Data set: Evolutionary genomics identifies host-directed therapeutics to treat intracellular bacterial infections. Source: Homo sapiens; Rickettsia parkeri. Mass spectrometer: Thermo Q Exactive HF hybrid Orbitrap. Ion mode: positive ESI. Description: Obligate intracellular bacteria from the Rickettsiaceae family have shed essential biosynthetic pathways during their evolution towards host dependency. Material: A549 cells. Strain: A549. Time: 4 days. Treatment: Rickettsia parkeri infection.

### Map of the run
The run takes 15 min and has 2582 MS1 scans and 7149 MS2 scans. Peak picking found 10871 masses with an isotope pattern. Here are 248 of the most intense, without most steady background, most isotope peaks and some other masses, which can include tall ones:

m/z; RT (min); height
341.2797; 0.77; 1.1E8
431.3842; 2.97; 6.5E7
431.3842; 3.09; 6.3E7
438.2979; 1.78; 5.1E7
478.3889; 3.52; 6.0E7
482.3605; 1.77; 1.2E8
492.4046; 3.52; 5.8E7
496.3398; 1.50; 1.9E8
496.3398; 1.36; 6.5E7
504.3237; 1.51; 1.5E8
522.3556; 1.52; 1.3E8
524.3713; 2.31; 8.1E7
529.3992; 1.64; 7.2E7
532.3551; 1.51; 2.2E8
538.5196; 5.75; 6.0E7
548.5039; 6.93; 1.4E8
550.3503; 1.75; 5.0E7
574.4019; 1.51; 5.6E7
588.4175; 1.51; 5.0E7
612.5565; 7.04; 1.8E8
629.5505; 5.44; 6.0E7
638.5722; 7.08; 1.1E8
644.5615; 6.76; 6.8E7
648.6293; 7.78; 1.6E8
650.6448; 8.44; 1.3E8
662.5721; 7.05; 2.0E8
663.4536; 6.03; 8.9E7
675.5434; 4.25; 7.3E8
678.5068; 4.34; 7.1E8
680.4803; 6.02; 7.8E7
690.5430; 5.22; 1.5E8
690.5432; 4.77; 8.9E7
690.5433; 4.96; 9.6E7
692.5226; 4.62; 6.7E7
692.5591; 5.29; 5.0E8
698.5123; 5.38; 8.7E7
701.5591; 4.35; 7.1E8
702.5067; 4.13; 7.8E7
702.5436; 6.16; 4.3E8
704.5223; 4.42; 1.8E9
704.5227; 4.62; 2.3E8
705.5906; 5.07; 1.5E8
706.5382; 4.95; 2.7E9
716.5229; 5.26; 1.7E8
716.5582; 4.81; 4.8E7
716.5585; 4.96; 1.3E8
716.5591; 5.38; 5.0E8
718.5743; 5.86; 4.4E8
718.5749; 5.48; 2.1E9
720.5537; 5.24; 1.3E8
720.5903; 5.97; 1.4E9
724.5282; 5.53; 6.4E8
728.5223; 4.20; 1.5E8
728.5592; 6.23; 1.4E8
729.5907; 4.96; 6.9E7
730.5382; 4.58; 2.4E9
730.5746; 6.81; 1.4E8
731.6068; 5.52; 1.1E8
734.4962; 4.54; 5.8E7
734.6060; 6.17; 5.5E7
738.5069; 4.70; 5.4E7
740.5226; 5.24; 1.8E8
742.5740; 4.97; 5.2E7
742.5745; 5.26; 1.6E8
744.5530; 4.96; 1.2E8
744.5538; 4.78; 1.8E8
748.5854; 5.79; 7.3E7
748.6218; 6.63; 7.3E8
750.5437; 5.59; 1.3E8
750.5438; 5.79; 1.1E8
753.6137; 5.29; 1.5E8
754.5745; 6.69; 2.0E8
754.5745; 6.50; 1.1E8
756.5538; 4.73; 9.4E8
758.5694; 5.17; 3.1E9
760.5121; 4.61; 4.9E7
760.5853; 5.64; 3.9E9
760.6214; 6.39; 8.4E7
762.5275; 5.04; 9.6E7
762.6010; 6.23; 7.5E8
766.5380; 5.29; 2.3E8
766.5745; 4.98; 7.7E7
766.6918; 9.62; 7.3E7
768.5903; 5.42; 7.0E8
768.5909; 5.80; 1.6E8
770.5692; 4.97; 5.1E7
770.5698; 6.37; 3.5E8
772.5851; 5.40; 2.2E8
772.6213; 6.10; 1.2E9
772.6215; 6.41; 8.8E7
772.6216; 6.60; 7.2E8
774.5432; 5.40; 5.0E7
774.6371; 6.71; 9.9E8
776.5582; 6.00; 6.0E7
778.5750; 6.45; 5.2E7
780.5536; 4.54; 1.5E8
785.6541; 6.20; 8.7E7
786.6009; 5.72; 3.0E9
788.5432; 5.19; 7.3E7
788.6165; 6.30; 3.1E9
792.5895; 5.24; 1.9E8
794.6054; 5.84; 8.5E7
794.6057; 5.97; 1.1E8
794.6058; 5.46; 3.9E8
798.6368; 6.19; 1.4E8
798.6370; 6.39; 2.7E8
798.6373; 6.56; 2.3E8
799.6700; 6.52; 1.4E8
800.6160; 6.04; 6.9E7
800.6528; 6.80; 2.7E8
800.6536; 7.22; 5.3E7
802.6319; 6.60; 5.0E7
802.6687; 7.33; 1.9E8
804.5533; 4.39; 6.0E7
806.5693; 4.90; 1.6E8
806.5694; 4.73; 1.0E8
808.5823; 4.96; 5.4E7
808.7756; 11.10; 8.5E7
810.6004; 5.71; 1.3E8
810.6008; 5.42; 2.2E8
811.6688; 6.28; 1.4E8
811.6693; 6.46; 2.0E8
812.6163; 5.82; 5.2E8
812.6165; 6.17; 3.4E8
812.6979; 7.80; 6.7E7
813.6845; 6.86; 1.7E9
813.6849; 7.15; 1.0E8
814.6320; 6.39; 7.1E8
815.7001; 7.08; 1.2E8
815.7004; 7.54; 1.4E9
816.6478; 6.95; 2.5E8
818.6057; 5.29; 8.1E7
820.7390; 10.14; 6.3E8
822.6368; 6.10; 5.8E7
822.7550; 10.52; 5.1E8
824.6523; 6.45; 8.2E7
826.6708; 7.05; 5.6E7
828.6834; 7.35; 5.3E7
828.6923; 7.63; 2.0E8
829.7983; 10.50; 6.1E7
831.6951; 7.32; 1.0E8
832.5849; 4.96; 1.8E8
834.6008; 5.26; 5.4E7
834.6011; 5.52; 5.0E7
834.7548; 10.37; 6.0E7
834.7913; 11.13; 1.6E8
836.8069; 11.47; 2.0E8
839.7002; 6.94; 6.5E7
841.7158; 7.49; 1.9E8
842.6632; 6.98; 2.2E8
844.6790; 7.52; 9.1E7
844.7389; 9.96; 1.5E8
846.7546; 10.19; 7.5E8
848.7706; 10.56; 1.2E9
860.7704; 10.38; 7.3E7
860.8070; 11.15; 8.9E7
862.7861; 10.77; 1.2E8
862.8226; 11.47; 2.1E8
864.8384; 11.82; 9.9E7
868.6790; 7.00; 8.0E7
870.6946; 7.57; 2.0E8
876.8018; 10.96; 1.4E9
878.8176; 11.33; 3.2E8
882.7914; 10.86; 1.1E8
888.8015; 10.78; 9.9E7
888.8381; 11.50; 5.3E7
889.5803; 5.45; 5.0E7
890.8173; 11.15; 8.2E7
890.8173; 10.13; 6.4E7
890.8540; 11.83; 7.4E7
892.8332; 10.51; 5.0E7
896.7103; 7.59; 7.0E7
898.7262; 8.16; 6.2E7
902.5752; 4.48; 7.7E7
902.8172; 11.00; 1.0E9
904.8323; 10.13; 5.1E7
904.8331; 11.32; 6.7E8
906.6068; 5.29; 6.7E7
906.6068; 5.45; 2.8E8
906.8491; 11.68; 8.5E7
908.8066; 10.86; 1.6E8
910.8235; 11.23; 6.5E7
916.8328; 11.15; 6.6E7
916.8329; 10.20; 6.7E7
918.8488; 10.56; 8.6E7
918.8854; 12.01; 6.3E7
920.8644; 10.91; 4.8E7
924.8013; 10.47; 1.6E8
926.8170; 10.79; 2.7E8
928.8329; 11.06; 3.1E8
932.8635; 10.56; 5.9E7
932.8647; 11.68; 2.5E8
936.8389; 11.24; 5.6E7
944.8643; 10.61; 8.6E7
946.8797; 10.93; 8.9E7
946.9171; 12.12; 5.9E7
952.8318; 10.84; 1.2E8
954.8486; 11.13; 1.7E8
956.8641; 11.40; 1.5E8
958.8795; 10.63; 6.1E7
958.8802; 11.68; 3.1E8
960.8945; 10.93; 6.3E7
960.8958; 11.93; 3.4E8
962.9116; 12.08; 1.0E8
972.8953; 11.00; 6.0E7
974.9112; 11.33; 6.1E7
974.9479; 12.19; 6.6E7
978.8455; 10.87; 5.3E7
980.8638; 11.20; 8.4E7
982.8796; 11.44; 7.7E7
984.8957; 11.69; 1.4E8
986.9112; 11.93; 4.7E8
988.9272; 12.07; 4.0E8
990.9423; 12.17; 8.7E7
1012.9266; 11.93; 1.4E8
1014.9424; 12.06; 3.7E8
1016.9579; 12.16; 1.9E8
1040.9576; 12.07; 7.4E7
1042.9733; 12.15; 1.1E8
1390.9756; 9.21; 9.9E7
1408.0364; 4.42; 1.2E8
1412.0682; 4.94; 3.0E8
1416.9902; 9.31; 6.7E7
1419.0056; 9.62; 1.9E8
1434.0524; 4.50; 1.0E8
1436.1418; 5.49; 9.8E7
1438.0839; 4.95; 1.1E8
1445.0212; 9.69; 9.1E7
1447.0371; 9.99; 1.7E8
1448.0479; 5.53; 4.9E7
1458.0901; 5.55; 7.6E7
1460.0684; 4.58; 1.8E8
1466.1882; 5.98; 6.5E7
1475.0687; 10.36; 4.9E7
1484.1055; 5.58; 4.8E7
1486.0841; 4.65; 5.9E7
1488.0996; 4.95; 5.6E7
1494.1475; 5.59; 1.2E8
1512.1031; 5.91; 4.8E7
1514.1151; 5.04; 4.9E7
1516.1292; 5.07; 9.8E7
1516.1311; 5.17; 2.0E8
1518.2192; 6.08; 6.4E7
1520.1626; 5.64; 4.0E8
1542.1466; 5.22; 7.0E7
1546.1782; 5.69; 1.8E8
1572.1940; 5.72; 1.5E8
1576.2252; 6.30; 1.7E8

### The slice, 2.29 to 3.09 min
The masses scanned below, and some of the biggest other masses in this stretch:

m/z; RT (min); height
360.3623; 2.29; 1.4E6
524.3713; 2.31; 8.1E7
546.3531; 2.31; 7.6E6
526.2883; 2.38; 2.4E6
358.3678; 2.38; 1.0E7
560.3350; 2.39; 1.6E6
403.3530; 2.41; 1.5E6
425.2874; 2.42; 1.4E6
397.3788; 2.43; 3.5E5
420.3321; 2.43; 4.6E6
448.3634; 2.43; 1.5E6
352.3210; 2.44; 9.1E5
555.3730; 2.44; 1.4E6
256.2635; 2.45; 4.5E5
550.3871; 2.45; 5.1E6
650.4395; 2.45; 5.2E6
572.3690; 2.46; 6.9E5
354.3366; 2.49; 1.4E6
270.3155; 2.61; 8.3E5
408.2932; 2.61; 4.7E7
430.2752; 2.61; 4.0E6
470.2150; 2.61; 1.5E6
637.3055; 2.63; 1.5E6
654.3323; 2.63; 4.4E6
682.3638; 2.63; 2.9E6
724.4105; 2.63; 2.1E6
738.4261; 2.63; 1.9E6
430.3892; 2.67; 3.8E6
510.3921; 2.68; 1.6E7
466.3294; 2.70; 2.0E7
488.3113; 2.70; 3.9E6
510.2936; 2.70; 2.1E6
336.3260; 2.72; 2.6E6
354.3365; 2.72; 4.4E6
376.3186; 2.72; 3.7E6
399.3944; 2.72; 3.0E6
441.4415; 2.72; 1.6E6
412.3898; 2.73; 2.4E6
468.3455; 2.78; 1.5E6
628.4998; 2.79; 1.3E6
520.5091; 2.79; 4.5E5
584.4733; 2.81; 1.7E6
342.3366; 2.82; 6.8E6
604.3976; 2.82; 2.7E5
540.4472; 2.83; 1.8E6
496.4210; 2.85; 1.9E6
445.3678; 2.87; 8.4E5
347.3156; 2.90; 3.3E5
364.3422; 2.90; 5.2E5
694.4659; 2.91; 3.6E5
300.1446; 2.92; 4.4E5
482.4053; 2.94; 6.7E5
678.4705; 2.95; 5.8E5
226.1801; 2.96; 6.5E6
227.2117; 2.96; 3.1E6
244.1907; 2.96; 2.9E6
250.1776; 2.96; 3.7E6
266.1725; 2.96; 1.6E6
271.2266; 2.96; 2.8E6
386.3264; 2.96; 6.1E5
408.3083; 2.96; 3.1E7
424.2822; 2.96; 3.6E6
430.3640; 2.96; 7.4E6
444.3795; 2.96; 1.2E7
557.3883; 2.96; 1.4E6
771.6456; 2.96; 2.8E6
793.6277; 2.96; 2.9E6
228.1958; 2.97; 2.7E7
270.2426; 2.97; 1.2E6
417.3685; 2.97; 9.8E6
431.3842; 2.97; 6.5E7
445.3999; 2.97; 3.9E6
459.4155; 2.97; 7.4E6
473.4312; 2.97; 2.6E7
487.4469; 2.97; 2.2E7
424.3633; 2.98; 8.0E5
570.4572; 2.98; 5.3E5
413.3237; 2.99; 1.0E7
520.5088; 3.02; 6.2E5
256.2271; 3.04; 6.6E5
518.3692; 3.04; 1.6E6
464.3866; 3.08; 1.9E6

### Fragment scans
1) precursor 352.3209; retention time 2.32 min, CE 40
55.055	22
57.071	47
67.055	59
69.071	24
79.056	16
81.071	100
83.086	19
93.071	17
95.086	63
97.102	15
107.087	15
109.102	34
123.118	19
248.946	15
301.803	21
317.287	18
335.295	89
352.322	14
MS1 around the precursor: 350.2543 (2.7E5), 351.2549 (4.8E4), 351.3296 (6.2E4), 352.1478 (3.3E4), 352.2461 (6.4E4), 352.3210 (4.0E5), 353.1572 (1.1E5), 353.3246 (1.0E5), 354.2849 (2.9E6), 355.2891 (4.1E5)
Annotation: Ion C22H42NO2+, likely [M+NH4]+ of C22H38O2; structure open. Estimated probability 0.88. Likely class: Fatty Acyls.
Annotated peaks: 55.055: C4H7+ | 57.071: C4H9+ | 67.055: C5H7+ | 69.071: C5H9+ | 79.056: C6H7+ | 81.071: C6H9+ | 83.086: C6H11+ | 93.071: C7H9+ | 95.086: C7H11+ | 97.102: C7H13+ | 107.087: C8H11+ | 109.102: C8H13+ | 123.118: C9H15+ | 317.287: C22H37O+ (H2O + NH3 lost) | 352.322: C22H42NO2+ precursor

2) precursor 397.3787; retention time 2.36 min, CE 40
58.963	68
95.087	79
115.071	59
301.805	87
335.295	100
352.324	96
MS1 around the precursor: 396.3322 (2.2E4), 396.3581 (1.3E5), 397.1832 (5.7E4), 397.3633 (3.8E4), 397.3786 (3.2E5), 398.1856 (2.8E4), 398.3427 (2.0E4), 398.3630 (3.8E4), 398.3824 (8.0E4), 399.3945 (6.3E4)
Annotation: Best ion formula, uncertain: C24H49N2O2+. A better scan would help confirm this.

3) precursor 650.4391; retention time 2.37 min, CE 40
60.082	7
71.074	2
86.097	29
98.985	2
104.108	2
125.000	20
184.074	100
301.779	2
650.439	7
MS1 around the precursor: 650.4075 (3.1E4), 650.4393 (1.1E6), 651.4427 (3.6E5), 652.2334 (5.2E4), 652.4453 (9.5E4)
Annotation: Probably PC 25:1;O, C33H65NO9P, as [M]+. Estimated probability 0.70.
Annotated peaks: 60.082: C3H10N+ | 86.097: C5H12N+ | 125.000: C2H6O4P+ | 184.074: C5H15NO4P+ | 650.439: C33H65NO9P+ precursor

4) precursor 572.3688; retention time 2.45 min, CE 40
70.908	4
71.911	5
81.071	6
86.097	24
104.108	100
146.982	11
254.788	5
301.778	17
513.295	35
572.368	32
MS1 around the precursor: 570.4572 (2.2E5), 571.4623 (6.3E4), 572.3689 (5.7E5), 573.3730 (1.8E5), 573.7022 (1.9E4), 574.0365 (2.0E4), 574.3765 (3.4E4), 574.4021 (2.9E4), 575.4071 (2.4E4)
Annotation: Ion C28H56NNaO7P+, likely [M+Na]+ of C28H56NO7P; structure open. Estimated probability 0.97. Likely class: Glycerophospholipids.
Annotated peaks: 81.071: C6H9+ | 86.097: C5H12N+ | 104.108: C5H14NO+ | 146.982: C2H5NaO4P+ | 572.368: C28H56NNaO7P+ precursor

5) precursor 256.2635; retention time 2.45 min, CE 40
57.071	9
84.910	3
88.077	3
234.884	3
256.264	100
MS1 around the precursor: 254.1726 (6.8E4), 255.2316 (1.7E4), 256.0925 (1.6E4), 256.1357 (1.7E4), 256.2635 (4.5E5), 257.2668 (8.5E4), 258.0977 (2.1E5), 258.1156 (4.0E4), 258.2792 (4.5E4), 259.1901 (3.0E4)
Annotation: Ion formula C16H34NO+; adduct and structure open. Possibly formed in the source. Estimated probability 0.98.
Annotated peaks: 57.071: C4H9+ | 88.077: C4H10NO+ | 256.264: C16H34NO+ precursor

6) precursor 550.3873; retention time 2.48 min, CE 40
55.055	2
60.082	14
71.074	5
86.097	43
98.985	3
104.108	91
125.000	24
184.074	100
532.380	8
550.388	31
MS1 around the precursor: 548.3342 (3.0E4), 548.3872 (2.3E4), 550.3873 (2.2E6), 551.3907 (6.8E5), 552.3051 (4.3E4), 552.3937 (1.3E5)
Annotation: Appears at about the same time as scan 4, and the two masses fit one molecule, C28H56NO7P, as [M+Na]+ there and [M+H]+ here. [M+H]+ of LPC 20:1, C28H56NO7P (rule-based lipid annotation). Double-bond position and branching are not determined.
Annotated peaks: 60.082: C3H10N+ | 86.097: C5H12N+ | 104.108: C5H14NO+ | 125.000: C2H6O4P+ | 184.074: C5H15NO4P+ | 532.380: C28H55NO6P+ (H2O lost) | 550.388: C28H57NO7P+ precursor

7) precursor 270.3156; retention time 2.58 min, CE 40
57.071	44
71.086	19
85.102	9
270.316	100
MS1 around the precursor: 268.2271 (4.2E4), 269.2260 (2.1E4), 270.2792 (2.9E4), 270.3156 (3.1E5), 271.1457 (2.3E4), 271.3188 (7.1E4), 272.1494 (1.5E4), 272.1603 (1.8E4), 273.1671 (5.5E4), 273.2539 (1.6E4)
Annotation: Ion formula C18H40N+; adduct and structure open. Estimated probability 1.00.
Annotated peaks: 57.071: C4H9+ | 71.086: C5H11+ | 85.102: C6H13+ | 270.316: C18H40N+ precursor

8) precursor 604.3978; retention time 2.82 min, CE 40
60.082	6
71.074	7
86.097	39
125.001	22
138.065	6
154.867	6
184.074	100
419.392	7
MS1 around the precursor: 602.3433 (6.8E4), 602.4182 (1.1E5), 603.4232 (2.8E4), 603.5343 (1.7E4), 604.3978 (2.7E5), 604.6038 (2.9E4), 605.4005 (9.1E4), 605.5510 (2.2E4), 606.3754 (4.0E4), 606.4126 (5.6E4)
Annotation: Best ion formula, uncertain: C31H59NO8P+. Estimated probability 0.86.
Annotated peaks: 60.082: C3H10N+ | 86.097: C5H12N+ | 125.001: C2H6O4P+ | 184.074: C5H15NO4P+ | 419.392: C28H51O2+

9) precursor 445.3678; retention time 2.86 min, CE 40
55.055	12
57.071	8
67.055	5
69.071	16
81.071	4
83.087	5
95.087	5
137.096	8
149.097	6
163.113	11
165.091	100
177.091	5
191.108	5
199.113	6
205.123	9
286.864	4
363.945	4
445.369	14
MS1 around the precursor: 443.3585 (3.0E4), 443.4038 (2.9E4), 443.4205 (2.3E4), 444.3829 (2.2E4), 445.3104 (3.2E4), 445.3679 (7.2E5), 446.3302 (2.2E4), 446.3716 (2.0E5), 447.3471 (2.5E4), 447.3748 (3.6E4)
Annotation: Ion formula C29H49O3+; adduct and structure open. Estimated probability 1.00.
Annotated peaks: 55.055: C4H7+ | 57.071: C4H9+ | 67.055: C5H7+ | 69.071: C5H9+ | 81.071: C6H9+ | 83.087: C6H11+ | 95.087: C7H11+ | 137.096: C9H13O+ | 149.097: C10H13O+ | 163.113: C11H15O+ | 165.091: C10H13O2+ | 191.108: C12H15O2+ | 199.113: C14H15O+ | 205.123: C13H17O2+ | 445.369: C29H49O3+ precursor

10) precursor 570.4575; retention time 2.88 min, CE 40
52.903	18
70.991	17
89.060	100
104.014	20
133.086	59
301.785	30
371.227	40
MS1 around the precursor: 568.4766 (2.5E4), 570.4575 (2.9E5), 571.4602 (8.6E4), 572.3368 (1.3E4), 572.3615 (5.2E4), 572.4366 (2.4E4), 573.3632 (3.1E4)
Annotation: Ion formula C29H64NO9+; adduct and structure open. Estimated probability 0.97. Likely class: Organooxygen compounds.
Annotated peaks: 89.060: C4H9O2+ | 133.086: C6H13O3+

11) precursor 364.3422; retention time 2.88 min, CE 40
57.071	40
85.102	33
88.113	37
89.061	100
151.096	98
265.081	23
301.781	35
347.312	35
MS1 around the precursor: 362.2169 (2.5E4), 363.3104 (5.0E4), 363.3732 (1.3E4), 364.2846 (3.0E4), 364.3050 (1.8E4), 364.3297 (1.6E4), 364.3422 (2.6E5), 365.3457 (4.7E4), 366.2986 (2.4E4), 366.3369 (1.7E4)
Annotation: Ion formula C20H46NO4+; adduct and structure open. Estimated probability 0.91. Likely class: Organooxygen compounds.
Annotated peaks: 57.071: C4H9+ | 85.102: C6H13+ | 151.096: C6H15O4+

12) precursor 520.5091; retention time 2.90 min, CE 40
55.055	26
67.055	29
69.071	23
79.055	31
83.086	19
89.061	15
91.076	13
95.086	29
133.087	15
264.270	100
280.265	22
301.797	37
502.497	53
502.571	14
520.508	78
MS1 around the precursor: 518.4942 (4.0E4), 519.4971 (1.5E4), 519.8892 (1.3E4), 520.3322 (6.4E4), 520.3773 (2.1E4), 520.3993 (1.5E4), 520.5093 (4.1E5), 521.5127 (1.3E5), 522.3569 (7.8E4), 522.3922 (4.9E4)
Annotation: Fragments are those of a ceramide. Mass fits Cer 18:1;O2/16:0, C34H67NO3, as [M+H-H2O]+.
Annotated peaks: 55.055: C4H7+ | 67.055: C5H7+ | 69.071: C5H9+ | 79.055: C6H7+ | 83.086: C6H11+ | 91.076: C4H11O2+ | 95.086: C7H11+ | 264.270: C18H34N+ | 280.265: C18H34NO+ | 520.508: C34H66NO2+ precursor

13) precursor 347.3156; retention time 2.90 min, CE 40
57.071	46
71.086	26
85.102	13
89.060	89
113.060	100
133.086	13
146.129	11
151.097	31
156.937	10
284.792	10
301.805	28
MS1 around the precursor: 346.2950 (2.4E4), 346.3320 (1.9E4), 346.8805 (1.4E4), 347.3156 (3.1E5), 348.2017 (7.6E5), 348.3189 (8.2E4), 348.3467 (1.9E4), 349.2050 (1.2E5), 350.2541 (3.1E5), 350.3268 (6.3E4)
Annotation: [M+H]+ of C20H42O4; a weak lead is 2-[2-(2-tetradecoxyethoxy)ethoxy]ethanol, CCCCCCCCCCCCCCOCCOCCOCCO or something close to it. Estimated probability 0.66.
Annotated peaks: 57.071: C4H9+ | 71.086: C5H11+ | 85.102: C6H13+ | 113.060: C6H9O2+ | 151.097: C6H15O4+

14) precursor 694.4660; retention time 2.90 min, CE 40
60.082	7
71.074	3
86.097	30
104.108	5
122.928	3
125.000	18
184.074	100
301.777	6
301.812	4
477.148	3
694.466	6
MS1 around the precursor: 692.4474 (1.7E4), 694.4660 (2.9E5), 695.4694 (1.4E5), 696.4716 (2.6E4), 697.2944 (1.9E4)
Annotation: [M]+ of PC 27:1;O2, C35H69NO10P. Estimated probability 0.94.
Annotated peaks: 60.082: C3H10N+ | 86.097: C5H12N+ | 104.108: C5H14NO+ | 125.000: C2H6O4P+ | 184.074: C5H15NO4P+ | 694.466: C35H69NO10P+ precursor

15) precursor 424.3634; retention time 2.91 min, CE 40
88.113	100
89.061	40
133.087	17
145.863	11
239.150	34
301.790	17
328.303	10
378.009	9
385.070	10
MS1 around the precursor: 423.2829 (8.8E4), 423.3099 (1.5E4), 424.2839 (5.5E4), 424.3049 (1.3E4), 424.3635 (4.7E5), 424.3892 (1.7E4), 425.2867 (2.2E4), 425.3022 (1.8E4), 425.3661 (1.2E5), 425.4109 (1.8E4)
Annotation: Ion formula C22H50NO6+; adduct and structure open. Estimated probability 0.94.
Annotated peaks: 239.150: C10H23O6+

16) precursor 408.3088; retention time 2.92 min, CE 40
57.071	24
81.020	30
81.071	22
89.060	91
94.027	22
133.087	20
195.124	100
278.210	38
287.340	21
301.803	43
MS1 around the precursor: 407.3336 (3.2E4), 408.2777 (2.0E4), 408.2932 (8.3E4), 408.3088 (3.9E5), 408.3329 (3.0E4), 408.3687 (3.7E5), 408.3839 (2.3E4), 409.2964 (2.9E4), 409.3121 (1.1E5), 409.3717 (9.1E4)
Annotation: Ion formula C22H43NNaO4+; adduct and structure open. Another ion of the same compound would help confirm this. Estimated probability 0.93.
Annotated peaks: 57.071: C4H9+ | 81.071: C6H9+ | 94.027: C3H5NNaO+

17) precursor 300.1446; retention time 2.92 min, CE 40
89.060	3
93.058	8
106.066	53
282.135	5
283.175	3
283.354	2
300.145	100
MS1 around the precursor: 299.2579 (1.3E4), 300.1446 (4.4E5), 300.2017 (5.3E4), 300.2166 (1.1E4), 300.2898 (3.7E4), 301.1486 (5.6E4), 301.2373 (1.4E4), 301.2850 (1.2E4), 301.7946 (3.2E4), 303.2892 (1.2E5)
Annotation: C14H22NO6+ fits the precursor's mass; [M+H]+ of C14H21NO6. Structure not assigned.
Annotated peaks: 89.060: C4H9O2+ | 93.058: C6H7N+• | 106.066: C7H8N+ | 282.135: C14H20NO5+ (H2O lost) | 300.145: C14H22NO6+ precursor

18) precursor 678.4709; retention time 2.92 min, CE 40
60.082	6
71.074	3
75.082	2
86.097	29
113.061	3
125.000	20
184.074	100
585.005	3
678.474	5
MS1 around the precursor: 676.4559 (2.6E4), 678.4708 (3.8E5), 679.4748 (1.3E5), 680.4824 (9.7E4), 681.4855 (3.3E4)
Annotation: Ion formula C35H69NO9P+; adduct and structure open. Estimated probability 0.98.
Annotated peaks: 60.082: C3H10N+ | 86.097: C5H12N+ | 125.000: C2H6O4P+ | 184.074: C5H15NO4P+ | 678.474: C35H69NO9P+ precursor

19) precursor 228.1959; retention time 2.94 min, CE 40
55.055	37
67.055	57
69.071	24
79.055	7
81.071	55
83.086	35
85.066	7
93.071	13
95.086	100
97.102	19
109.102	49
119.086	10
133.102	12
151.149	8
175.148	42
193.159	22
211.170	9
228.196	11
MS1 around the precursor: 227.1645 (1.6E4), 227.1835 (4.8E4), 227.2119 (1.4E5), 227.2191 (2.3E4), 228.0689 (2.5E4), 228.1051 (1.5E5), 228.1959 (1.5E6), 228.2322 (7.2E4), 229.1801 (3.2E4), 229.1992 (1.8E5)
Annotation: Ion formula C13H26NO2+; adduct and structure open. Estimated probability 1.00.
Annotated peaks: 55.055: C4H7+ | 67.055: C5H7+ | 69.071: C5H9+ | 79.055: C6H7+ | 81.071: C6H9+ | 83.086: C6H11+ | 85.066: C5H9O+ | 93.071: C7H9+ | 95.086: C7H11+ | 97.102: C7H13+ | 109.102: C8H13+ | 119.086: C9H11+ | 133.102: C10H13+ | 151.149: C11H19+ (C2H7NO2 lost) | 175.148: C13H19+ (2 H2O + NH3 lost) | 193.159: C13H21O+ (H2O + NH3 lost) | 211.170: C13H23O2+ (NH3 lost) | 228.196: C13H26NO2+ precursor

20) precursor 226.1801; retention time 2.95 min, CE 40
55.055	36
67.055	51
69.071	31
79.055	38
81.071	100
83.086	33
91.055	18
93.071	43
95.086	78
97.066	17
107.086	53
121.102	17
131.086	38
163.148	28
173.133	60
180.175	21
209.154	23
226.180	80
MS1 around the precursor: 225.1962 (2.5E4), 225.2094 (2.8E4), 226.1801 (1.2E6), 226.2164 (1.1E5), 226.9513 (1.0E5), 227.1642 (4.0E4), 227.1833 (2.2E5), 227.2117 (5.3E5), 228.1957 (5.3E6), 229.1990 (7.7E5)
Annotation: Ion formula C13H24NO2+; adduct and structure open. Estimated probability 1.00.
Annotated peaks: 55.055: C4H7+ | 67.055: C5H7+ | 69.071: C5H9+ | 79.055: C6H7+ | 81.071: C6H9+ | 83.086: C6H11+ | 91.055: C7H7+ | 93.071: C7H9+ | 95.086: C7H11+ | 97.066: C6H9O+ | 107.086: C8H11+ | 121.102: C9H13+ | 131.086: C10H11+ | 163.148: C12H19+ (CH5NO2 lost) | 173.133: C13H17+ (2 H2O + NH3 lost) | 226.180: C13H24NO2+ precursor

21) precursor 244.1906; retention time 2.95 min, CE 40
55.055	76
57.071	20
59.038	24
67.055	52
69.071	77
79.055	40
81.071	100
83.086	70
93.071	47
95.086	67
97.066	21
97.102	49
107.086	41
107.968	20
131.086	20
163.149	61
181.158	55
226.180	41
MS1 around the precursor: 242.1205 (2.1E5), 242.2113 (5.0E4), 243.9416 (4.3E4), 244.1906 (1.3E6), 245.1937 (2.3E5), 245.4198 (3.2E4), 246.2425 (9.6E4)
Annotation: Ion formula C13H26NO3+; adduct and structure open. Estimated probability 1.00.
Annotated peaks: 55.055: C4H7+ | 57.071: C4H9+ | 67.055: C5H7+ | 69.071: C5H9+ | 79.055: C6H7+ | 81.071: C6H9+ | 83.086: C6H11+ | 93.071: C7H9+ | 95.086: C7H11+ | 97.066: C6H9O+ | 97.102: C7H13+ | 107.086: C8H11+ | 131.086: C10H11+ | 163.149: C12H19+

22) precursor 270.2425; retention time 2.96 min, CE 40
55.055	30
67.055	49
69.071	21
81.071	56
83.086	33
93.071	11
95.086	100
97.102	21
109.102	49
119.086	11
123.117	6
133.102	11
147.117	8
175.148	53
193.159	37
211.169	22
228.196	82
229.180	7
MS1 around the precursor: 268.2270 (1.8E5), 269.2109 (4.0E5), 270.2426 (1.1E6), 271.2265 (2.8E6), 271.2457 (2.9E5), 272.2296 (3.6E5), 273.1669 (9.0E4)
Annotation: Ion formula C16H32NO2+; adduct and structure open. Estimated probability 0.90.
Annotated peaks: 55.055: C4H7+ | 67.055: C5H7+ | 69.071: C5H9+ | 81.071: C6H9+ | 83.086: C6H11+ | 93.071: C7H9+ | 95.086: C7H11+ | 97.102: C7H13+ | 109.102: C8H13+ | 119.086: C9H11+ | 123.117: C9H15+ | 133.102: C10H13+ | 147.117: C11H15+ | 193.159: C13H21O+

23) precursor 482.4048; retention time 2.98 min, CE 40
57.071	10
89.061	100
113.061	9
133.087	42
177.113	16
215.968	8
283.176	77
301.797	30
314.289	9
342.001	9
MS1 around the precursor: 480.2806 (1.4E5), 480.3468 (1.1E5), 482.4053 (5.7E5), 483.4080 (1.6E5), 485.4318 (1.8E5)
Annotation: Ion C25H56NO7+, likely [M+NH4]+ of C25H52O7; structure open. Estimated probability 0.90.
Annotated peaks: 57.071: C4H9+ | 113.061: C6H9O2+ | 283.176: C12H27O7+
Structure candidates for C25H52O7 [M+NH4]+, most likely first: CCCCCCCCCCCCCOCCOCCOCCOCCOCCOCCO (0.28) | CCCCCCCCCCCC(C)OCCOCCOCCOCCOCCOCCO (in silico) (0.06) | something else (0.66)

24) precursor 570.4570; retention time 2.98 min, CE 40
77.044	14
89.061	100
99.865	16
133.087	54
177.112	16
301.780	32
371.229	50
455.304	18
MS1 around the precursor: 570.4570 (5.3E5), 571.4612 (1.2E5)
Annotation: Ion C29H64NO9+, likely [M+NH4]+ of C29H60O9; structure open. Estimated probability 0.92. Likely class: Organooxygen compounds.
Annotated peaks: 89.061: C4H9O2+ | 133.087: C6H13O3+ | 371.229: C16H35O9+
Structure candidates for C29H60O9 [M+NH4]+, most likely first: CCCCCCCCCCCC(C)OCCOCCOCCOCCOCCOCCOCCOCCO (0.26) | CCCCCCCCCCCCCOCCOCCOCCOCCOCCOCCOCCOCCO (0.14) | CCCCCCCCCCC(CC)OCCOCCOCCOCCOCCOCCOCCOCCO (in silico) (0.04) | CCCCCCC(CCCCCC)OCCOCCOCCOCCOCCOCCOCCOCCO (in silico) (0.03) | something else (0.53)

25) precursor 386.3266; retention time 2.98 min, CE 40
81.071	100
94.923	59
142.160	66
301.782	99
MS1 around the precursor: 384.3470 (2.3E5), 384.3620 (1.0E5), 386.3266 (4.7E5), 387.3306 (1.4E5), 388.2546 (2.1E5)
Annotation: Elutes with scan 16, and together they fit one molecule, C22H43NO4, as [M+Na]+ there and [M+H]+ here. So this ion is probably C22H44NO4+.
Annotated peaks: 81.071: C6H9+

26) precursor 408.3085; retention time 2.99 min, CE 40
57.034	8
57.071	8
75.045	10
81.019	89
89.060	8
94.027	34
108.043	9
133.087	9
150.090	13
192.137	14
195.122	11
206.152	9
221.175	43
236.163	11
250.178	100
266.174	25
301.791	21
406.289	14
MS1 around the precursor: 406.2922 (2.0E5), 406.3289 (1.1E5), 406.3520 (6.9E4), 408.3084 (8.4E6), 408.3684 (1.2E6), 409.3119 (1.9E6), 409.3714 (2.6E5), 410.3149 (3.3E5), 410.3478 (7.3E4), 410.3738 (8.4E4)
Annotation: Ion formula C22H43NNaO4+; adduct and structure open. Another ion of the same compound would help confirm this. Estimated probability 0.93.
Annotated peaks: 57.034: C3H5O+ | 57.071: C4H9+ | 75.045: C3H7O2+ | 94.027: C3H5NNaO+ | 108.043: C4H7NNaO+ | 150.090: C7H13NNaO+ | 192.137: C10H19NNaO+ | 206.152: C11H21NNaO+ | 221.175: C11H25O4+ | 236.163: C12H23NNaO2+ | 250.178: C13H25NNaO2+ | 266.174: C13H25NNaO3+

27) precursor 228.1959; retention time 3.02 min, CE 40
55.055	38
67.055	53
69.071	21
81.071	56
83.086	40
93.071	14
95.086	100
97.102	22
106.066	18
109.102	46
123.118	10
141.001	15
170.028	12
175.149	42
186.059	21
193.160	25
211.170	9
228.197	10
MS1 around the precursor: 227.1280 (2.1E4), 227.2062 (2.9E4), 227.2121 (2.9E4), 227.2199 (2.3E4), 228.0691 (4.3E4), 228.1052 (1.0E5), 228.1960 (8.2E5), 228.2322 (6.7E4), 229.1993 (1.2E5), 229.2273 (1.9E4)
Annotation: Ion formula C13H26NO2+; adduct and structure open. Estimated probability 0.99.
Annotated peaks: 55.055: C4H7+ | 67.055: C5H7+ | 69.071: C5H9+ | 81.071: C6H9+ | 83.086: C6H11+ | 93.071: C7H9+ | 95.086: C7H11+ | 97.102: C7H13+ | 106.066: C7H8N+ | 109.102: C8H13+ | 123.118: C9H15+ | 175.149: C13H19+ (2 H2O + NH3 lost) | 193.160: C13H21O+ (H2O + NH3 lost) | 211.170: C13H23O2+ (NH3 lost) | 228.197: C13H26NO2+ precursor

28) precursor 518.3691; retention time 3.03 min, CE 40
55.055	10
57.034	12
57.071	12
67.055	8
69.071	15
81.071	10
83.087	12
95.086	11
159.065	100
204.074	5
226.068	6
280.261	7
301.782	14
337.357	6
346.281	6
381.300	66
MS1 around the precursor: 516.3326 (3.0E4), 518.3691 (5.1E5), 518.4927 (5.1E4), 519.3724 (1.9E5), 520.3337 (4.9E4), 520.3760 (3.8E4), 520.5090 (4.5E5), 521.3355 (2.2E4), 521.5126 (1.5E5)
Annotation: Ion C27H52NO8+, likely [M+NH4]+ of C27H48O8; structure open. Estimated probability 0.94.
Annotated peaks: 55.055: C4H7+ | 57.034: C3H5O+ | 57.071: C4H9+ | 67.055: C5H7+ | 69.071: C5H9+ | 81.071: C6H9+ | 83.087: C6H11+ | 95.086: C7H11+ | 159.065: C7H11O4+
Structure candidates for C27H48O8 [M+NH4]+, most likely first: 2,3-diacetyloxypropyl 12-acetyloxyoctadecanoate, CCCCCCC(CCCCCCCCCCC(=O)OCC(COC(C)=O)OC(C)=O)OC(C)=O (0.45) | 1,3-diacetyloxypropan-2-yl 12-acetyloxyoctadecanoate, CCCCCCC(CCCCCCCCCCC(=O)OC(COC(C)=O)COC(C)=O)OC(C)=O (0.07) | CCCCCCCC(CCCCCCCCCC(=O)OCC(COC(C)=O)OC(C)=O)OC(C)=O (0.06) | 2,3-diacetyloxypropyl 9-acetyloxyoctadecanoate, CCCCCCCCCC(CCCCCCCC(=O)OCC(COC(C)=O)OC(C)=O)OC(C)=O (0.04) | 1,3-diacetyloxypropan-2-yl 10-acetyloxyoctadecanoate, CCCCCCCCC(CCCCCCCCC(=O)OC(COC(C)=O)COC(C)=O)OC(C)=O (0.03) | something else (0.35)

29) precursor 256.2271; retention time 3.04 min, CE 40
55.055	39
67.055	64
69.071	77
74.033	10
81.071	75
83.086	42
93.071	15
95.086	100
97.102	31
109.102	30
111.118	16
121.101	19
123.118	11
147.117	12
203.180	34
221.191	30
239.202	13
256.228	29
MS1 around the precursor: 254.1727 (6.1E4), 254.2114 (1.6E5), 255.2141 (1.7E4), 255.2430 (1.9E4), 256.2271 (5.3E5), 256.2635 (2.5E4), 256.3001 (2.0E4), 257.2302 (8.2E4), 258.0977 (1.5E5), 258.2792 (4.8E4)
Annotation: Ion formula C15H30NO2+; adduct and structure open. Estimated probability 1.00.
Annotated peaks: 55.055: C4H7+ | 67.055: C5H7+ | 69.071: C5H9+ | 81.071: C6H9+ | 83.086: C6H11+ | 93.071: C7H9+ | 95.086: C7H11+ | 97.102: C7H13+ | 109.102: C8H13+ | 111.118: C8H15+ | 121.101: C9H13+ | 123.118: C9H15+ | 203.180: C15H23+ (2 H2O + NH3 lost) | 221.191: C15H25O+ (H2O + NH3 lost) | 239.202: C15H27O2+ (NH3 lost) | 256.228: C15H30NO2+ precursor

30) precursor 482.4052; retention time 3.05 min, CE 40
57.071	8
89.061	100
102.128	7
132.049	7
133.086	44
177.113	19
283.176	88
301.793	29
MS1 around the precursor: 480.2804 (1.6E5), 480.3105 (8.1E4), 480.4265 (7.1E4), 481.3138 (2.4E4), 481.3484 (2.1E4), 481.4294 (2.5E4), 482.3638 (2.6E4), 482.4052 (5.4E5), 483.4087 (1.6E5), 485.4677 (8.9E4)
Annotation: Ion C25H56NO7+, likely [M+NH4]+ of C25H52O7; structure open. Estimated probability 0.91.
Annotated peaks: 283.176: C12H27O7+
Structure candidates for C25H52O7 [M+NH4]+, most likely first: CCCCCCCCCCCCCOCCOCCOCCOCCOCCOCCO (0.28) | CCCCCCCCCCCC(C)OCCOCCOCCOCCOCCOCCO (in silico) (0.06) | something else (0.66)

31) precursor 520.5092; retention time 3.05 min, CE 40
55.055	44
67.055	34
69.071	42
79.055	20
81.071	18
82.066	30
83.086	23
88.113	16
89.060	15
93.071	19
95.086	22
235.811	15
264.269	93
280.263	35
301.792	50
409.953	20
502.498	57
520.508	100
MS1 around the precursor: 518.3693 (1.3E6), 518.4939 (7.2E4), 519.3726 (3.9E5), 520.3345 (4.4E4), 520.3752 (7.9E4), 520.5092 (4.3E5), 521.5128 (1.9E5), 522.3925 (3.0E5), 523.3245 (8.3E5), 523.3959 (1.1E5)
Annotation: Cer 18:1;O2/16:0, C34H67NO3, [M+H-H2O]+; ceramide by its class-specific fragments. Double-bond positions are not determined.
Annotated peaks: 55.055: C4H7+ | 67.055: C5H7+ | 69.071: C5H9+ | 79.055: C6H7+ | 81.071: C6H9+ | 82.066: C5H8N+ | 83.086: C6H11+ | 88.113: C5H14N+ | 93.071: C7H9+ | 95.086: C7H11+ | 264.269: C18H34N+ | 520.508: C34H66NO2+ precursor

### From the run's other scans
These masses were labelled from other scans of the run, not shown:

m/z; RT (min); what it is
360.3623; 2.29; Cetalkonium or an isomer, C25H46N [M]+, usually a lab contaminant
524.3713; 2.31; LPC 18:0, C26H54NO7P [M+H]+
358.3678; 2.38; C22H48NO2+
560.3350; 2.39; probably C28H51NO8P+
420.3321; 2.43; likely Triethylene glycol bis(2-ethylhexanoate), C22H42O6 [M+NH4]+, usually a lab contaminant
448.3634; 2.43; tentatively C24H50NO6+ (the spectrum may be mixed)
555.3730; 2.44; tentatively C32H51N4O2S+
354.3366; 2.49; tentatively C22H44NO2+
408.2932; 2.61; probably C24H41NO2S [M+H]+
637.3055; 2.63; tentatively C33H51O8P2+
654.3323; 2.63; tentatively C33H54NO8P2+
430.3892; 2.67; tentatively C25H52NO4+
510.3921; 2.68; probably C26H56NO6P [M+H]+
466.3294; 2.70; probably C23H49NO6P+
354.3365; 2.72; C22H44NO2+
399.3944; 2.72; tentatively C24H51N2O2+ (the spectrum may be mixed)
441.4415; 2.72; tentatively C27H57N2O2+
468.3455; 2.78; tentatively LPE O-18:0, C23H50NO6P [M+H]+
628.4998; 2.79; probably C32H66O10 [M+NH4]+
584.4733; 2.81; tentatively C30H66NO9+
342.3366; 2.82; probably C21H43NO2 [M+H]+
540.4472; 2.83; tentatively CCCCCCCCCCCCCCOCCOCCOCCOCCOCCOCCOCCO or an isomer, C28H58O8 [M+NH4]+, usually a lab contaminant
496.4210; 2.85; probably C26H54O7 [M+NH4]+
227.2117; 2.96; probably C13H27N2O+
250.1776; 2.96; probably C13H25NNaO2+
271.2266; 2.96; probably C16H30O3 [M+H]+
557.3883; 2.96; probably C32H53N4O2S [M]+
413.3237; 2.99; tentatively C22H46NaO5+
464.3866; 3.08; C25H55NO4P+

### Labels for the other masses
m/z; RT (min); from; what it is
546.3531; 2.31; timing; probably [M+Na]+ of the molecule that gives 524.3713 (LPC 18:0)
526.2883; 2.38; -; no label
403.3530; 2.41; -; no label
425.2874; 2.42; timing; probably [M+Na]+ of the molecule that gives 420.3321 (likely Triethylene glycol bis(2-ethylhexanoate)), usually a lab contaminant
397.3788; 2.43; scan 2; tentatively C24H49N2O2+
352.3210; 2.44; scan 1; probably C22H38O2 [M+NH4]+
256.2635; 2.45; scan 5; C16H34NO+
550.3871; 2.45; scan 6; LPC 20:1, C28H56NO7P [M+H]+
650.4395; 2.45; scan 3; likely PC 25:1;O, C33H65NO9P [M]+
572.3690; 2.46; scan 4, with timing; probably [M+Na]+ of the molecule that gives 550.3871 (LPC 20:1)
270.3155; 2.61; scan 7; C18H40N+
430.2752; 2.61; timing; probably [M+Na]+ of the molecule that gives 408.2932 (C24H41NO2S)
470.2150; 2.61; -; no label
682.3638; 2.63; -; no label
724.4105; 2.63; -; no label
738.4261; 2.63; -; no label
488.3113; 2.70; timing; probably [M+Na]+ of the molecule that gives 466.3294 (C23H48NO6P)
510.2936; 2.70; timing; probably [M+2Na-H]+ of the molecule that gives 466.3294 (C23H48NO6P)
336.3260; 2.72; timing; probably [M+H-H2O]+ of the molecule that gives 354.3365 (C22H43NO2)
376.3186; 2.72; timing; probably [M+Na]+ of the molecule that gives 354.3365 (C22H43NO2)
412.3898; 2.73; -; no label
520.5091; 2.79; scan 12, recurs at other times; Cer 18:1;O2/16:0, C34H67NO3 [M+H-H2O]+ (perhaps background, or a peak's tail)
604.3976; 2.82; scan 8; tentatively C31H59NO8P+
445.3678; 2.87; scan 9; C29H49O3+
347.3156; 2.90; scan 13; tentatively 2-[2-(2-tetradecoxyethoxy)ethoxy]ethanol or an isomer, C20H42O4 [M+H]+, usually a lab contaminant
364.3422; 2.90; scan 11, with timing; probably [M+NH4]+ of the molecule that gives 347.3156 (tentatively 2-[2-(2-tetradecoxyethoxy)ethoxy]ethanol or an isomer), usually a lab contaminant
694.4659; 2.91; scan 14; PC 27:1;O2, C35H69NO10P [M]+
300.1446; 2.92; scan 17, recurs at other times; probably C14H21NO6 [M+H]+ (perhaps background, or a peak's tail)
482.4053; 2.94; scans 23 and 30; probably C25H52O7 [M+NH4]+
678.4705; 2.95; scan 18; C35H69NO9P+
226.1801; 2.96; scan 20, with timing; probably [M+H-H2O]+ of the molecule that gives 244.1907 (C13H25NO3)
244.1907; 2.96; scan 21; C13H26NO3+, which with 266.1725 and 226.1801 fits [M+H]+ of C13H25NO3
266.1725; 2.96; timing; probably [M+Na]+ of the molecule that gives 244.1907 (C13H25NO3)
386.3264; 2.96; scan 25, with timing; probably [M+H]+ of the molecule that gives 408.3083 (C22H43NO4)
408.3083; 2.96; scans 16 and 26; probably C22H43NNaO4+, which with 386.3264, 424.2822 and 793.6277 fits [M+Na]+ of C22H43NO4
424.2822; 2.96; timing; probably [M+K]+ of the molecule that gives 408.3083 (C22H43NO4)
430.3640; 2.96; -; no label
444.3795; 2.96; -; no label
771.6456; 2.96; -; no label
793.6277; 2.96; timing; probably [2M+Na]+ of the molecule that gives 408.3083 (C22H43NO4)
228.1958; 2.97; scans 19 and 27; C13H26NO2+
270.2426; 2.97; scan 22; C16H32NO2+
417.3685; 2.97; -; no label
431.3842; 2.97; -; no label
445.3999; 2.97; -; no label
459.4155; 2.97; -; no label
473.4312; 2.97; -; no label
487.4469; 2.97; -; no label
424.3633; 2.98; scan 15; C22H50NO6+
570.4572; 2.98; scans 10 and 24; probably C29H60O9 [M+NH4]+
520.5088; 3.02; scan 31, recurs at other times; Cer 18:1;O2/16:0, C34H67NO3 [M+H-H2O]+ (perhaps background, or a peak's tail)
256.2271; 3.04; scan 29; C15H30NO2+
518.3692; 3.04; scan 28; probably C27H48O8 [M+NH4]+

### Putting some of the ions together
- At 2.31 min, 2 masses probably come from one molecule, LPC 18:0 (C26H54NO7P): 524.3713 [M+H]+ and 546.3531 [M+Na]+.
- At 2.43 min, 2 masses probably come from one molecule, likely Triethylene glycol bis(2-ethylhexanoate) (C22H42O6), usually a lab contaminant: 420.3321 [M+NH4]+ and 425.2874 [M+Na]+.
- At 2.45 min, 2 masses probably come from one molecule, LPC 20:1 (C28H56NO7P): 550.3871 [M+H]+ and 572.3690 [M+Na]+.
- At 2.61 min, 2 masses probably come from one molecule, C24H41NO2S: 408.2932 [M+H]+ and 430.2752 [M+Na]+.
- At 2.70 min, 3 masses probably come from one molecule, C23H48NO6P: 466.3294 [M+H]+, 488.3113 [M+Na]+ and 510.2936 [M+2Na-H]+.
- At 2.72 min, 3 masses probably come from one molecule, C22H43NO2: 354.3365 [M+H]+, 376.3186 [M+Na]+ and 336.3260 [M+H-H2O]+.
- At 2.90 min, 2 masses probably come from one molecule, tentatively 2-[2-(2-tetradecoxyethoxy)ethoxy]ethanol or an isomer (C20H42O4), usually a lab contaminant: 347.3156 [M+H]+ and 364.3422 [M+NH4]+.
- At 2.96 min, 4 masses probably come from one molecule, C22H43NO4: 408.3083 [M+Na]+, 386.3264 [M+H]+, 424.2822 [M+K]+ and 793.6277 [2M+Na]+.
- At 2.96 min, 3 masses probably come from one molecule, C13H25NO3: 244.1907 [M+H]+, 266.1725 [M+Na]+ and 226.1801 [M+H-H2O]+.